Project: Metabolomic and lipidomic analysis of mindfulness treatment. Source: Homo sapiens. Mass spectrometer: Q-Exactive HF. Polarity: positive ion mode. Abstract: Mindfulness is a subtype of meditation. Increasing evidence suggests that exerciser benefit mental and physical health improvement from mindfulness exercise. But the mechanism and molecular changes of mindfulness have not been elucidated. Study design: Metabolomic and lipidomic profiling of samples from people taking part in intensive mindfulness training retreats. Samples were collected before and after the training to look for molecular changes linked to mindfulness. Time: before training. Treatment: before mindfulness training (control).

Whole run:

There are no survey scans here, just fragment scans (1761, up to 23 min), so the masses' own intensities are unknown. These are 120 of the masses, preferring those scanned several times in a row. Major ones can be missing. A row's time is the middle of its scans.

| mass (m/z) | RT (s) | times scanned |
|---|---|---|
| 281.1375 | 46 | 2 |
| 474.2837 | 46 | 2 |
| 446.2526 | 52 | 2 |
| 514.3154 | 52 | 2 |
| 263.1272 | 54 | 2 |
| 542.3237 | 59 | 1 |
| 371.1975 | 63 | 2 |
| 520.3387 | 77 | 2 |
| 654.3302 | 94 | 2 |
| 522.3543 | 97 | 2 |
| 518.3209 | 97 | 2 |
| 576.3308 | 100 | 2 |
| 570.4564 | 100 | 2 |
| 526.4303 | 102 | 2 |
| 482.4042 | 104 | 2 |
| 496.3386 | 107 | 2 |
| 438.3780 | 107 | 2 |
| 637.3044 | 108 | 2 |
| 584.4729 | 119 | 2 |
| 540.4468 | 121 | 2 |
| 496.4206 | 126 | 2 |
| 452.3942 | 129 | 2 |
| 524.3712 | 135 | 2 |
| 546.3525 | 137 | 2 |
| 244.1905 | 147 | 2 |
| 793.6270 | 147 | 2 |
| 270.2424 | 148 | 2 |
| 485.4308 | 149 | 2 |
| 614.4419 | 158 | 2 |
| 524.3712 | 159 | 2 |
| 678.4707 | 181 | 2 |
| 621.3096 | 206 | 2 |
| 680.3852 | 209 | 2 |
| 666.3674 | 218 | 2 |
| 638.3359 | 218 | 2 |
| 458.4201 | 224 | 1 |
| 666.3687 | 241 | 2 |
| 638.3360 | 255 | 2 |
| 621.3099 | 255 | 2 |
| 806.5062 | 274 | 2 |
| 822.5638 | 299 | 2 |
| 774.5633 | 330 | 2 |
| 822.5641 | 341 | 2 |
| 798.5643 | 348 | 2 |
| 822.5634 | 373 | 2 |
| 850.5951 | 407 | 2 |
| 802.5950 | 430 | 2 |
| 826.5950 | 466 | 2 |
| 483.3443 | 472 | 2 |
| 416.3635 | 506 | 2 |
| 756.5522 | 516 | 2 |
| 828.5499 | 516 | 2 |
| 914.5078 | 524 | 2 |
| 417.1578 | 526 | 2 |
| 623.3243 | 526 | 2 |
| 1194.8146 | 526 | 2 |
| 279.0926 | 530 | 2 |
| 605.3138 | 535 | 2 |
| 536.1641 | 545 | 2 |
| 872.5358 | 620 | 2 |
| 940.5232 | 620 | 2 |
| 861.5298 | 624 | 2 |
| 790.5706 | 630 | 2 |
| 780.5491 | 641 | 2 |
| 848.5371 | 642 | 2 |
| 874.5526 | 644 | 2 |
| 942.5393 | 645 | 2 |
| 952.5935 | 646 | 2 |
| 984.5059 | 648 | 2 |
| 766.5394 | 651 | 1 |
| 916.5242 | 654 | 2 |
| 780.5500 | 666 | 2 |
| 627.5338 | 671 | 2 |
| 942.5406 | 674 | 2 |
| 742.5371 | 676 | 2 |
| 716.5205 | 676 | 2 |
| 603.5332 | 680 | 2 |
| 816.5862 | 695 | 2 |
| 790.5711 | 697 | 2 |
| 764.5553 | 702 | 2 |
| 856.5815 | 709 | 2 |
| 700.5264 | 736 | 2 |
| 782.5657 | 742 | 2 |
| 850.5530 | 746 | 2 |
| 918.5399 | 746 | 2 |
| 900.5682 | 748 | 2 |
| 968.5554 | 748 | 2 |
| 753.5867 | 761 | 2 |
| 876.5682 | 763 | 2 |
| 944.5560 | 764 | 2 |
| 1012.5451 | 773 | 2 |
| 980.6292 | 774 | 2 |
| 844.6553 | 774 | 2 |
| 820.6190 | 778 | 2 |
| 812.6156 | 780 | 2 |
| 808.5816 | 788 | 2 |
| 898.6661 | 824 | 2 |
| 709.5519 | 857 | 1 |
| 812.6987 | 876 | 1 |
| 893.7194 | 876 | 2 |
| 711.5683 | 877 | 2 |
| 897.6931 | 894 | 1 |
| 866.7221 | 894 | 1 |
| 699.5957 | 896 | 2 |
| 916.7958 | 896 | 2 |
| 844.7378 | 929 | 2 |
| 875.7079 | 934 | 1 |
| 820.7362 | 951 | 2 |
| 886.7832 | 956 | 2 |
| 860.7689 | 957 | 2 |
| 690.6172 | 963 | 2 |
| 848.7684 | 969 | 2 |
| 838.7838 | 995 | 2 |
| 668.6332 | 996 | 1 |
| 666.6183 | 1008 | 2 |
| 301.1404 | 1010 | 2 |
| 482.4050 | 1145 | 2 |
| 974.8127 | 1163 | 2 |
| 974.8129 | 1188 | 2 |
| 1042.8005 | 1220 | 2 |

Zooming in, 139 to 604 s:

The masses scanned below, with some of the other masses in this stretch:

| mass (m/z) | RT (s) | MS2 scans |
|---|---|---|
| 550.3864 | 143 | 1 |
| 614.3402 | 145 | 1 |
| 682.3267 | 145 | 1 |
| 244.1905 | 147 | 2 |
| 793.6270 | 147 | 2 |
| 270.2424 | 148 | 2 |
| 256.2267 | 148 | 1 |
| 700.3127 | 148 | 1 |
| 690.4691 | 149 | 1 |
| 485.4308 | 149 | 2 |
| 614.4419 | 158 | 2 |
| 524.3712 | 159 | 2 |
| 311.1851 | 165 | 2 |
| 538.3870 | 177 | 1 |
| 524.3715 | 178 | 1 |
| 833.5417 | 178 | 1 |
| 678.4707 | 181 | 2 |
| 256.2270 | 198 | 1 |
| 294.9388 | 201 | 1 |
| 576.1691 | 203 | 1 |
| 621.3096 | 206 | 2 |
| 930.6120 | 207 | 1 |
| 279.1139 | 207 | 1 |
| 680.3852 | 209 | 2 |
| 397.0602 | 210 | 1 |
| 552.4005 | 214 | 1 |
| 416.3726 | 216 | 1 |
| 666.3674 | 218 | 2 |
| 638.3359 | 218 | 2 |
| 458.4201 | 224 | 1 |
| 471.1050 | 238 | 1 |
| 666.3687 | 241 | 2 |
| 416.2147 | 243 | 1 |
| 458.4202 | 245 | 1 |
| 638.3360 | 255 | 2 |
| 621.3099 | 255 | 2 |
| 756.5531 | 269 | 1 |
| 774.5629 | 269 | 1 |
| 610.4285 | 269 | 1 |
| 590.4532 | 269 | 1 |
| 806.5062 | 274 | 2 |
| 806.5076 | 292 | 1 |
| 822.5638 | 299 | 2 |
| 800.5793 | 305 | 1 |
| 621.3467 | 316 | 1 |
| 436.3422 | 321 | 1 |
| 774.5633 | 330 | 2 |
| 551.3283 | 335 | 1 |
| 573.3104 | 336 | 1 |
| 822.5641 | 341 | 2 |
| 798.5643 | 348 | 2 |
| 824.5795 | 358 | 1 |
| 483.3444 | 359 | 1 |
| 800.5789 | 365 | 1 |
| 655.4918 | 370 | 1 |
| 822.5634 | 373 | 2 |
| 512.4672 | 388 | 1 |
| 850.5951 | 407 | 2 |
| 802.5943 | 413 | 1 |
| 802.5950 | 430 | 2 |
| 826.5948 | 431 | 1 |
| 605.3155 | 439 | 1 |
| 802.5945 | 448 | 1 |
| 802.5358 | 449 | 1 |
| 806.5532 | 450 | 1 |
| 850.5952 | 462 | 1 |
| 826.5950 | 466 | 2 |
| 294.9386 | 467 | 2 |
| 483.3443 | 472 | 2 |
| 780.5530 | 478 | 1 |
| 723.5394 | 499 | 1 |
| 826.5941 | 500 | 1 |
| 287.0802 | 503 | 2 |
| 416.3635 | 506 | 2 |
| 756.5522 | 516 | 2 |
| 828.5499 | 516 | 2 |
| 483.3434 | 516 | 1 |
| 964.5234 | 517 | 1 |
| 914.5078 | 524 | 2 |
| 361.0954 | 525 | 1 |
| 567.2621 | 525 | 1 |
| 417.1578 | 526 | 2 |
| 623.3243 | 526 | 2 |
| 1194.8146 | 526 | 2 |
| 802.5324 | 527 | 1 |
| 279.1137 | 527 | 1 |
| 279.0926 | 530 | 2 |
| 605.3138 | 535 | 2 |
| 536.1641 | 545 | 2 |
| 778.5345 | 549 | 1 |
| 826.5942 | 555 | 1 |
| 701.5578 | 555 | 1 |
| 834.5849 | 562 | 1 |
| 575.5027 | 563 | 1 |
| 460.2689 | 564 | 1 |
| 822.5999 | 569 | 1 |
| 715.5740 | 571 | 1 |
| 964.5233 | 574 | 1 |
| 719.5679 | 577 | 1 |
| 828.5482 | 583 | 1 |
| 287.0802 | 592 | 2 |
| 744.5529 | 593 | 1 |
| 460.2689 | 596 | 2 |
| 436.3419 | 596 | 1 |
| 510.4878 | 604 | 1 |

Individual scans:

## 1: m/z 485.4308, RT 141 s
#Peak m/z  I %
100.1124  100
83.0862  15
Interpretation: Tentative composition C28H57N2O4+. Estimated probability 0.78.
Peak assignments: 83.0862 = C6H11+; 100.1124 = C6H14N+

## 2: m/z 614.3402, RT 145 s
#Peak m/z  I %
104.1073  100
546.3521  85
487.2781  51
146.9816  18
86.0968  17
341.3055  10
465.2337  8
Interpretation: Fragments with one fitting formula: 104.1073 C5H14NO+, 86.0968 C5H12N+.

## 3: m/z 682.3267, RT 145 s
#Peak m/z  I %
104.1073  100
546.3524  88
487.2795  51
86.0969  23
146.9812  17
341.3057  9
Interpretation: Formula candidates: C30H52NO16+ 0.72. Fragments with one fitting formula: 104.1073 C5H14NO+, 86.0969 C5H12N+.

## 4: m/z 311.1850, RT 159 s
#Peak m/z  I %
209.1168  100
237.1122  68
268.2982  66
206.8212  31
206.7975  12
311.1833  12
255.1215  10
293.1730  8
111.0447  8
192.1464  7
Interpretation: Tentative composition C17H27O5+. Estimated probability 0.56.
Peak assignments: 111.0447 = C6H7O2+; 209.1168 = C12H17O3+; 237.1122 = C13H17O4+; 311.1833 = C17H27O5+ precursor

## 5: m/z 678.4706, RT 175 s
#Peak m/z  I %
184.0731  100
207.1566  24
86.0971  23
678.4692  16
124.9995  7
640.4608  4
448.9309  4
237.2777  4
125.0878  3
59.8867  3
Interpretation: Likely formula C35H68NO9P ([M+H]+, ion C35H69NO9P+). Estimated probability 0.80. Likely class: Glycerophospholipids.
Peak assignments: 86.0971 = C5H12N+; 124.9995 = C2H6O4P+; 184.0731 = C5H15NO4P+; 678.4692 = C35H69NO9P+ precursor

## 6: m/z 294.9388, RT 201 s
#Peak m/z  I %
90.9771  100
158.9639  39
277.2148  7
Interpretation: Reads as salt cluster ion. This scan alone may not settle the call. Estimated probability 0.78.

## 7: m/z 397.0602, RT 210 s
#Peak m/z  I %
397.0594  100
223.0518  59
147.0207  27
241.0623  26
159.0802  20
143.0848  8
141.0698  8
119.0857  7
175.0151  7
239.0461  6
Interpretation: Fragments with one fitting formula: 141.0698 C11H9+, 119.0857 C9H11+.

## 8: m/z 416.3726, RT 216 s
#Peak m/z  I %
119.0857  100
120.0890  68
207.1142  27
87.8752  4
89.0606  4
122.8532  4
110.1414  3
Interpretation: Tentative composition C24H50NO4+. Estimated probability 0.82.
Peak assignments: 119.0857 = C9H11+

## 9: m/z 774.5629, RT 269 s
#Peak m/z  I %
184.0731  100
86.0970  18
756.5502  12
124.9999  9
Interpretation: Likely formula C42H80NO9P ([M+H]+, ion C42H81NO9P+). Estimated probability 0.85. Likely class: Glycerophospholipids.
Peak assignments: 86.0970 = C5H12N+; 124.9999 = C2H6O4P+; 184.0731 = C5H15NO4P+

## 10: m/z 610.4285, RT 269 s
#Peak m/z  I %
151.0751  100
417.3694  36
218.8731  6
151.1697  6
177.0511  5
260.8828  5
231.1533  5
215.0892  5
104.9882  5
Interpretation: Likely formula C34H56O8 ([M+NH4]+, ion C34H60NO8+). This scan alone may not settle the call. Estimated probability 0.89.
Chance of each structure for C34H56O8 [M+NH4]+: Cc1c(OC2OC(C(=O)O)C(O)C(O)C2O)cc2c(c1C)OC(C)(CCCC(C)CCCC(C)CCCC(C)C)CC2 (in silico): 14%; none of these: 86%
Peak assignments: 151.0751 = C9H11O2+

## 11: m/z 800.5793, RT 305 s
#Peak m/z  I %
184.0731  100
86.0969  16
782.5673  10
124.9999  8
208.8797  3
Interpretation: Tentative composition C44H83NO9P+. Estimated probability 0.88. Likely class: Glycerophospholipids.
Peak assignments: 86.0969 = C5H12N+; 124.9999 = C2H6O4P+; 184.0731 = C5H15NO4P+

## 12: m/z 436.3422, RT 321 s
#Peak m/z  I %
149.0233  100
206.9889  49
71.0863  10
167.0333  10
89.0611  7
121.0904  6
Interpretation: Tentative composition C26H46NO4+. Another ion of the same compound would help confirm this. Estimated probability 0.85.
Peak assignments: 71.0863 = C5H11+; 149.0233 = C8H5O3+

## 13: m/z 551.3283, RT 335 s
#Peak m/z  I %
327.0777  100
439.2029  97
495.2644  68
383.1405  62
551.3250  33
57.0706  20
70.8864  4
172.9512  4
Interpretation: Tentatively bis(2,4-ditert-butylphenyl) phenyl phosphate, CC(C)(C)c1ccc(OP(=O)(Oc2ccccc2)Oc2ccc(C(C)(C)C)cc2C(C)(C)C)c(C(C)(C)C)c1 (C34H47O4P, [M+H]+). Estimated probability 0.68.
Chance of each structure for C34H47O4P [M+H]+: bis(2,4-ditert-butylphenyl) phenyl phosphate, CC(C)(C)c1ccc(OP(=O)(Oc2ccccc2)Oc2ccc(C(C)(C)C)cc2C(C)(C)C)c(C(C)(C)C)c1: 68%; none of these: 32%
Peak assignments: 57.0706 = C4H9+; 327.0777 = C18H16O4P+; 383.1405 = C22H24O4P+; 439.2029 = C26H32O4P+; 551.3250 = C34H48O4P+ precursor

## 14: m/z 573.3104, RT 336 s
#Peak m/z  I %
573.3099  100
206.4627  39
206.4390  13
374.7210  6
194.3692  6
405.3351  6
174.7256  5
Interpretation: Comes out with scan 13, and together they fit one molecule, C34H47O4P, as [M+H]+ there and [M+Na]+ here. That would make the ion C34H47NaO4P+.

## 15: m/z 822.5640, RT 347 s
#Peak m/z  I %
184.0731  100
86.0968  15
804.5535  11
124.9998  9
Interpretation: Likely formula C46H80NO9P ([M+H]+, ion C46H81NO9P+). Estimated probability 0.90. Likely class: Glycerophospholipids.
Peak assignments: 86.0968 = C5H12N+; 124.9998 = C2H6O4P+; 184.0731 = C5H15NO4P+; 804.5535 = C46H79NO8P+

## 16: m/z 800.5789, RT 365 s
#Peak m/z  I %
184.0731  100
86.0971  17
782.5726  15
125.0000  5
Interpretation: Tentative composition C44H83NO9P+. Estimated probability 0.88. Likely class: Glycerophospholipids.
Peak assignments: 86.0971 = C5H12N+; 125.0000 = C2H6O4P+; 184.0731 = C5H15NO4P+; 782.5726 = C44H81NO8P+

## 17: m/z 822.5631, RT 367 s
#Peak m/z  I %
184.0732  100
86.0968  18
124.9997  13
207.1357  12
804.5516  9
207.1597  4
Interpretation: Likely formula C46H80NO9P ([M+H]+, ion C46H81NO9P+). Estimated probability 0.88.
Peak assignments: 86.0968 = C5H12N+; 124.9997 = C2H6O4P+; 184.0732 = C5H15NO4P+; 207.1597 = C10H23O4+

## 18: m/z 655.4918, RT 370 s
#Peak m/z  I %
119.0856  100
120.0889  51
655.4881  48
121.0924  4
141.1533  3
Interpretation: Tentative composition C39H68NaO6+.
Peak assignments: 119.0856 = C9H11+; 655.4881 = C39H68NaO6+ precursor

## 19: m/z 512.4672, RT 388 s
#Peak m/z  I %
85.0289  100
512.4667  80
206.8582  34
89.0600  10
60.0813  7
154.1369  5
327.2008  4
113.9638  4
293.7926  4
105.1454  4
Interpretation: The ion is C31H62NO4+. Estimated probability 0.98. Likely class: Fatty Acyls. This scan alone may not settle the call.
Peak assignments: 60.0813 = C3H10N+; 85.0289 = C4H5O2+; 512.4667 = C31H62NO4+ precursor

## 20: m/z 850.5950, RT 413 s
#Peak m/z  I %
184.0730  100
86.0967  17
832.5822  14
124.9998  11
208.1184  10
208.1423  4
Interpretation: Likely formula C48H84NO9P ([M+H]+, ion C48H85NO9P+). Estimated probability 0.87.
Peak assignments: 86.0967 = C5H12N+; 124.9998 = C2H6O4P+; 184.0730 = C5H15NO4P+; 208.1184 = C8H18NO5+

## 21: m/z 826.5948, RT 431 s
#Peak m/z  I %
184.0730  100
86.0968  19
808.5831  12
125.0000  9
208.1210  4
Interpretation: Likely formula C46H84NO9P ([M+H]+, ion C46H85NO9P+). Estimated probability 0.85.
Peak assignments: 86.0968 = C5H12N+; 125.0000 = C2H6O4P+; 184.0730 = C5H15NO4P+

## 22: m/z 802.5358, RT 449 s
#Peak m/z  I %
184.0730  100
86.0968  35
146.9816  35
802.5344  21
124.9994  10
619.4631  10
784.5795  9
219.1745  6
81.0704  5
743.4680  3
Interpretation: Tentative composition C44H78NNaO8P+. Estimated probability 0.87. Likely class: Glycerophospholipids.
Peak assignments: 81.0704 = C6H9+; 86.0968 = C5H12N+; 146.9816 = C2H5NaO4P+; 219.1745 = C15H23O+; 802.5344 = C44H78NNaO8P+ precursor

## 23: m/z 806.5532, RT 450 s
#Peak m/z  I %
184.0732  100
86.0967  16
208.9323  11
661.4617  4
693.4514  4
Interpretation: Likely formula C42H80NO11P ([M+H]+, ion C42H81NO11P+). Estimated probability 0.77. Likely class: Glycerophospholipids.
Peak assignments: 86.0967 = C5H12N+; 184.0732 = C5H15NO4P+

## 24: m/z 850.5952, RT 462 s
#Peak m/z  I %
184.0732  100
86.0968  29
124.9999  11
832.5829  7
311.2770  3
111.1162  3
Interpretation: Likely formula C48H84NO9P ([M+H]+, ion C48H85NO9P+). Estimated probability 0.88.
Peak assignments: 86.0968 = C5H12N+; 124.9999 = C2H6O4P+; 184.0732 = C5H15NO4P+

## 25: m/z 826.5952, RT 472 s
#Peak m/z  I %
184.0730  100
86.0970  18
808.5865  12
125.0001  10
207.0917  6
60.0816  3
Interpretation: Likely formula C46H84NO9P ([M+H]+, ion C46H85NO9P+). Estimated probability 0.86.
Peak assignments: 86.0970 = C5H12N+; 125.0001 = C2H6O4P+; 184.0730 = C5H15NO4P+; 808.5865 = C46H83NO8P+

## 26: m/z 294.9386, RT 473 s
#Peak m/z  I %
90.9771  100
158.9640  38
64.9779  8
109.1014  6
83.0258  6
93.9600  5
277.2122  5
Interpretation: Reads as salt cluster ion. Estimated probability 0.80.

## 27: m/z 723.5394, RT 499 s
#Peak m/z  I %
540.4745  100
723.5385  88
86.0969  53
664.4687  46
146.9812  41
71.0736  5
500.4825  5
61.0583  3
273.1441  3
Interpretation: Formula candidates: C39H77N2NaO6P+ 0.10. Neutral losses: C3H9N to 664.4687. Fragments with one fitting formula: 86.0969 C5H12N+.

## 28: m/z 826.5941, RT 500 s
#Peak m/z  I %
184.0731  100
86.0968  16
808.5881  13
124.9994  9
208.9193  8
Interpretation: Probably PC 38:4;O, C46H84NO9P, as [M+H]+. Estimated probability 0.78.
Peak assignments: 86.0968 = C5H12N+; 124.9994 = C2H6O4P+; 184.0731 = C5H15NO4P+; 808.5881 = C46H83NO8P+

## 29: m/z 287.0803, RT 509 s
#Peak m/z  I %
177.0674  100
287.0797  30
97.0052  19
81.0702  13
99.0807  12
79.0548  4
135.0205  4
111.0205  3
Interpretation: Tentatively CCC1(COP(C)(=O)OC)COP(C)(=O)OC1 or a related isomer (C9H20O6P2, [M+H]+). Estimated probability 0.53. Likely class: Organooxygen compounds.
Chance of each structure for C9H20O6P2 [M+H]+: CCC1(COP(C)(=O)OC)COP(C)(=O)OC1: 48%; none of these: 52%
Peak assignments: 79.0548 = C6H7+; 81.0702 = C6H9+; 97.0052 = CH6O3P+; 99.0807 = C6H11O+; 177.0674 = C7H14O3P+; 287.0797 = C9H21O6P2+ precursor

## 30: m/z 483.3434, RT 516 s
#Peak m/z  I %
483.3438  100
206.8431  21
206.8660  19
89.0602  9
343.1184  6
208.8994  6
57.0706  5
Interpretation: Tentative composition C24H52O7P+.

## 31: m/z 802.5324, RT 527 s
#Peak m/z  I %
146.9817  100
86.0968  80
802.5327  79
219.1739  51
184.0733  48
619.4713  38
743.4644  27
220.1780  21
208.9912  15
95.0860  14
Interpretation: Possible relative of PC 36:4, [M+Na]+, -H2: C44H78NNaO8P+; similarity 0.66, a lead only. Neutral losses: C3H9N to 743.4644. Fragments with one fitting formula: 95.0860 C7H11+, 86.0968 C5H12N+.

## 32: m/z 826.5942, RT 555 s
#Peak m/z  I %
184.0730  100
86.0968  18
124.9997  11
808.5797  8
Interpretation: Likely formula C46H84NO9P ([M+H]+, ion C46H85NO9P+). Estimated probability 0.86.
Peak assignments: 86.0968 = C5H12N+; 124.9997 = C2H6O4P+; 184.0730 = C5H15NO4P+

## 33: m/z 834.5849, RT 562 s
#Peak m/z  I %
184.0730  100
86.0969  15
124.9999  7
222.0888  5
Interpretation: Tentatively the lipid PC 36:2;O3 (C44H84NO11P, [M+H]+). Estimated probability 0.52.
Peak assignments: 86.0969 = C5H12N+; 124.9999 = C2H6O4P+; 184.0730 = C5H15NO4P+; 222.0888 = C8H17NO4P+

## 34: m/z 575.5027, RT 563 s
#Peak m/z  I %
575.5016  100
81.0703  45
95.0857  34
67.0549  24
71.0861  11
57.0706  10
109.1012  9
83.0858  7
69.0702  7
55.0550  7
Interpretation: Likely formula C37H68O5 ([M+H-H2O]+, ion C37H67O4+). Estimated probability 0.89.
Peak assignments: 55.0550 = C4H7+; 57.0706 = C4H9+; 67.0549 = C5H7+; 69.0702 = C5H9+; 71.0861 = C5H11+; 81.0703 = C6H9+; 83.0858 = C6H11+; 95.0857 = C7H11+; 109.1012 = C8H13+; 575.5016 = C37H67O4+ precursor

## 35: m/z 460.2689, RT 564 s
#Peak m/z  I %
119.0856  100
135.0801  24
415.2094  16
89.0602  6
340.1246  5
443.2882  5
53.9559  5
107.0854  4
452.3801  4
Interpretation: Formula candidates: C26H38NO6+ 0.45. Fragments with one fitting formula: 119.0856 C9H11+, 89.0602 C4H9O2+.

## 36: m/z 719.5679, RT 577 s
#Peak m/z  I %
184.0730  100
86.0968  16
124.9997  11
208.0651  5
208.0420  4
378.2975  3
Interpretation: Likely formula C39H79N2O7P ([M+H]+, ion C39H80N2O7P+). Estimated probability 0.86.
Peak assignments: 86.0968 = C5H12N+; 124.9997 = C2H6O4P+; 184.0730 = C5H15NO4P+

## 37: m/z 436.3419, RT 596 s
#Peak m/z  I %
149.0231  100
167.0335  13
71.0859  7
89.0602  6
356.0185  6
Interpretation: Likely formula C26H42O4 ([M+NH4]+, ion C26H46NO4+). Estimated probability 0.93.
Chance of each structure for C26H42O4 [M+NH4]+: Dinonyl phthalate, CCCCCCCCCOC(=O)c1ccccc1C(=O)OCCCCCCCCC: 11%; Octyl decyl phthalate, CCCCCCCCCCOC(=O)c1ccccc1C(=O)OCCCCCCCC: 5%; 1-O-heptyl 2-O-undecyl benzene-1,2-dicarboxylate, CCCCCCCCCCCOC(=O)c1ccccc1C(=O)OCCCCCCC: 4%; bis(2-ethylheptyl) benzene-1,2-dicarboxylate, CCCCCC(CC)COC(=O)c1ccccc1C(=O)OCC(CC)CCCCC: 3%; none of these: 77%
Peak assignments: 71.0859 = C5H11+; 149.0231 = C8H5O3+; 167.0335 = C8H7O4+

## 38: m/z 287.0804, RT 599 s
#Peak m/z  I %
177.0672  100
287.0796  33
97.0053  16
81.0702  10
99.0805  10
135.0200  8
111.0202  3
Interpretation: Tentatively CCC1(COP(C)(=O)OC)COP(C)(=O)OC1 or a related isomer (C9H20O6P2, [M+H]+). Estimated probability 0.53.
Chance of each structure for C9H20O6P2 [M+H]+: CCC1(COP(C)(=O)OC)COP(C)(=O)OC1: 48%; none of these: 52%
Peak assignments: 81.0702 = C6H9+; 97.0053 = CH6O3P+; 99.0805 = C6H11O+; 135.0200 = C4H8O3P+; 177.0672 = C7H14O3P+; 287.0796 = C9H21O6P2+ precursor

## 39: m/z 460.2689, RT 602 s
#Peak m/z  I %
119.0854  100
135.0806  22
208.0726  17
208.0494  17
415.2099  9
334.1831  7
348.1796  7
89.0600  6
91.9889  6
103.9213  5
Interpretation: Tentative composition C26H38NO6+. This scan alone may not settle the call. Estimated probability 0.79.
Peak assignments: 119.0854 = C9H11+; 135.0806 = C9H11O+; 208.0726 = C11H12O4+•

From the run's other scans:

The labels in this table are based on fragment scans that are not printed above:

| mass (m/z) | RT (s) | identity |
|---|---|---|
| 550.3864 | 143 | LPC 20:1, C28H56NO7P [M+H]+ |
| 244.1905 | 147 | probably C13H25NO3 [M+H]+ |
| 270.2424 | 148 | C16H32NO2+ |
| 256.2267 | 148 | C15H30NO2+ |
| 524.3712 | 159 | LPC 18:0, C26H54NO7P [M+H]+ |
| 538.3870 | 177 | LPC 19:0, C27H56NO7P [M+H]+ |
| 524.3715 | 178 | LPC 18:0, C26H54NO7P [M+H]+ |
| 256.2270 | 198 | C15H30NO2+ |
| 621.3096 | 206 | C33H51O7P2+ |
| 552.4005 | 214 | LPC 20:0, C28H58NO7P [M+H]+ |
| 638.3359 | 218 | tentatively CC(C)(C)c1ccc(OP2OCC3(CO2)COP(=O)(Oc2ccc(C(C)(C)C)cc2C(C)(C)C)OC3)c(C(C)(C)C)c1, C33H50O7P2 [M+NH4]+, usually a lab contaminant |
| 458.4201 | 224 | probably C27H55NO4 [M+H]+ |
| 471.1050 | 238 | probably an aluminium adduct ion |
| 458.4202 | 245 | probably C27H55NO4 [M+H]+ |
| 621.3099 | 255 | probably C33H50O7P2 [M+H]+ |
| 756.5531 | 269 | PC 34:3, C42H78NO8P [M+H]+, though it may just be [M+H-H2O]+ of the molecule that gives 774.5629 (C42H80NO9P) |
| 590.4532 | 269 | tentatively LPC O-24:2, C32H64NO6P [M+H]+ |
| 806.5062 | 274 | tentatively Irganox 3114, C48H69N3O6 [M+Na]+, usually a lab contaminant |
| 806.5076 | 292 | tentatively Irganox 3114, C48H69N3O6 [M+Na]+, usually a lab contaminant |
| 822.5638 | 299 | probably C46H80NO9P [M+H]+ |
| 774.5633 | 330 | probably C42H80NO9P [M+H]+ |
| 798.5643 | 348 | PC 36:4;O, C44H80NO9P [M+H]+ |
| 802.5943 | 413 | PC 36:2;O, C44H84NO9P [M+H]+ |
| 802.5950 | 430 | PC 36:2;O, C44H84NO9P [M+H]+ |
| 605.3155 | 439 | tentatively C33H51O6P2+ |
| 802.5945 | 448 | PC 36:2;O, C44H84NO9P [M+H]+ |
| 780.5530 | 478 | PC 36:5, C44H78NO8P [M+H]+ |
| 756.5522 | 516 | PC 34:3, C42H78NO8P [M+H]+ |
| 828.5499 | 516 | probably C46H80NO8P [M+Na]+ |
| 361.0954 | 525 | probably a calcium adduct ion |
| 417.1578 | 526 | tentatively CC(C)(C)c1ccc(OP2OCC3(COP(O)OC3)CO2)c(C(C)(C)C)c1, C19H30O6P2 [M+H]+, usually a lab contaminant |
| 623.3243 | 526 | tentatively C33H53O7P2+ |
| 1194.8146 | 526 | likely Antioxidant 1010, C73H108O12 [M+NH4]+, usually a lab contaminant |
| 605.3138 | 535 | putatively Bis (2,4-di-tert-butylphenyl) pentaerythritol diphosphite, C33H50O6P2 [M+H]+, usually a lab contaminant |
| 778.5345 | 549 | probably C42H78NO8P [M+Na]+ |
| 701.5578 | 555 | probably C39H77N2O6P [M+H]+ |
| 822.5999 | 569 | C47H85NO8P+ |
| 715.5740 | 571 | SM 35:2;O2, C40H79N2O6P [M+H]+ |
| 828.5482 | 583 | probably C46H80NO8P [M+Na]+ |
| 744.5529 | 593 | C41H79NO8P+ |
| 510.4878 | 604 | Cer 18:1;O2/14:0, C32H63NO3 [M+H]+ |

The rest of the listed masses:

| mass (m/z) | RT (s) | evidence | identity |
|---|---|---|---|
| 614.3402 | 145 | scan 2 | unknown |
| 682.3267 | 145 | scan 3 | unknown |
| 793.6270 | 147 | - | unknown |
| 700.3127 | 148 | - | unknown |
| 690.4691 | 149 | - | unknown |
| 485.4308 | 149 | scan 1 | tentatively C28H57N2O4+ |
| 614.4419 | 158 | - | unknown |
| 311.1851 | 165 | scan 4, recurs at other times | tentatively C17H27O5+ (perhaps background, or a peak's tail) |
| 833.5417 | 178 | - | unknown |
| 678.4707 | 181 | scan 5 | probably C35H68NO9P [M+H]+ |
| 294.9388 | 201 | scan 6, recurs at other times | probably a salt cluster ion (perhaps background, or a peak's tail) |
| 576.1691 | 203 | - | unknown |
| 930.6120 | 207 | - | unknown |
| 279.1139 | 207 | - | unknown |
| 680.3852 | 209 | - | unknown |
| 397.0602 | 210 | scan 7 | unknown |
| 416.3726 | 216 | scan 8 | tentatively C24H50NO4+ |
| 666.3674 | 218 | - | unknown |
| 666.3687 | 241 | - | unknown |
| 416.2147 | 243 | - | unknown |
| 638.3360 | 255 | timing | probably [M+NH4]+ of the molecule that gives 621.3099 (C33H50O7P2) |
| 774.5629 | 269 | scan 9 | probably C42H80NO9P [M+H]+ |
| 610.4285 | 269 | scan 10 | probably C34H56O8 [M+NH4]+ |
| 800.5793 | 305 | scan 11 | tentatively C44H83NO9P+ |
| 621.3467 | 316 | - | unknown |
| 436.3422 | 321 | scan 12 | tentatively C26H46NO4+ |
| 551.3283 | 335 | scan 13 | tentatively bis(2,4-ditert-butylphenyl) phenyl phosphate, C34H47O4P [M+H]+, usually a lab contaminant |
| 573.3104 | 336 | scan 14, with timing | probably [M+Na]+ of the molecule that gives 551.3283 (tentatively bis(2,4-ditert-butylphenyl) phenyl phosphate), usually a lab contaminant |
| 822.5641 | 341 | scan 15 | probably C46H80NO9P [M+H]+ |
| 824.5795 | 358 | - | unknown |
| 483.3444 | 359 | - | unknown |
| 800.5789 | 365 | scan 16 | tentatively C44H83NO9P+ |
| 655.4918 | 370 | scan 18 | tentatively C39H68NaO6+ |
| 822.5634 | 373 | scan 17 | probably C46H80NO9P [M+H]+ |
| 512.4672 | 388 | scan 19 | probably C31H62NO4+ |
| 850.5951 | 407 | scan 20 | probably C48H84NO9P [M+H]+ |
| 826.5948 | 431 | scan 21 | probably C46H84NO9P [M+H]+ |
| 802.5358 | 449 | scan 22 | tentatively C44H78NNaO8P+ |
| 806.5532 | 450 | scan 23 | probably C42H80NO11P [M+H]+ |
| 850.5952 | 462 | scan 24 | probably C48H84NO9P [M+H]+ |
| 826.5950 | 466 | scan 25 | probably C46H84NO9P [M+H]+ |
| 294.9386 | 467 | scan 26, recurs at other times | probably a salt cluster ion (perhaps background, or a peak's tail) |
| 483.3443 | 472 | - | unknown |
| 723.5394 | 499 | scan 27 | unknown |
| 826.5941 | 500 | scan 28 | likely PC 38:4;O, C46H84NO9P [M+H]+ |
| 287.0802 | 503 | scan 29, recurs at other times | tentatively CCC1(COP(C)(=O)OC)COP(C)(=O)OC1 or an isomer, C9H20O6P2 [M+H]+, usually a lab contaminant (perhaps background, or a peak's tail) |
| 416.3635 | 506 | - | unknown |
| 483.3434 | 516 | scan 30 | tentatively C24H52O7P+ |
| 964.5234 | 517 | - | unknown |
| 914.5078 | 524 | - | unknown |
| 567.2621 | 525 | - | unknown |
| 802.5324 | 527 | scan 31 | unknown |
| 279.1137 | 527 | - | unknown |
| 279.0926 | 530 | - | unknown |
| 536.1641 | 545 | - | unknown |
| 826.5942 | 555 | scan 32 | probably C46H84NO9P [M+H]+ |
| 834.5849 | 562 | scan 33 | tentatively PC 36:2;O3, C44H84NO11P [M+H]+ |
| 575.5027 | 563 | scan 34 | probably C37H68O5 [M+H-H2O]+ |
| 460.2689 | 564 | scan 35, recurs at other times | unknown (perhaps background, or a peak's tail) |
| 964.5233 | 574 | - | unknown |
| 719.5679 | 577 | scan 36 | probably C39H79N2O7P [M+H]+ |
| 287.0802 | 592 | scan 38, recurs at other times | tentatively CCC1(COP(C)(=O)OC)COP(C)(=O)OC1 or an isomer, C9H20O6P2 [M+H]+, usually a lab contaminant (perhaps background, or a peak's tail) |
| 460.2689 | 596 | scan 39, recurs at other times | tentatively C26H38NO6+ (perhaps background, or a peak's tail) |
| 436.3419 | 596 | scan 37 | probably C26H42O4 [M+NH4]+ |

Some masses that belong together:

- At 255 s, 2 masses probably come from one molecule, C33H50O7P2: 621.3099 [M+H]+ and 638.3360 [M+NH4]+.
- At 335 s, 2 masses probably come from one molecule, tentatively bis(2,4-ditert-butylphenyl) phenyl phosphate (C34H47O4P), usually a lab contaminant: 551.3283 [M+H]+ and 573.3104 [M+Na]+.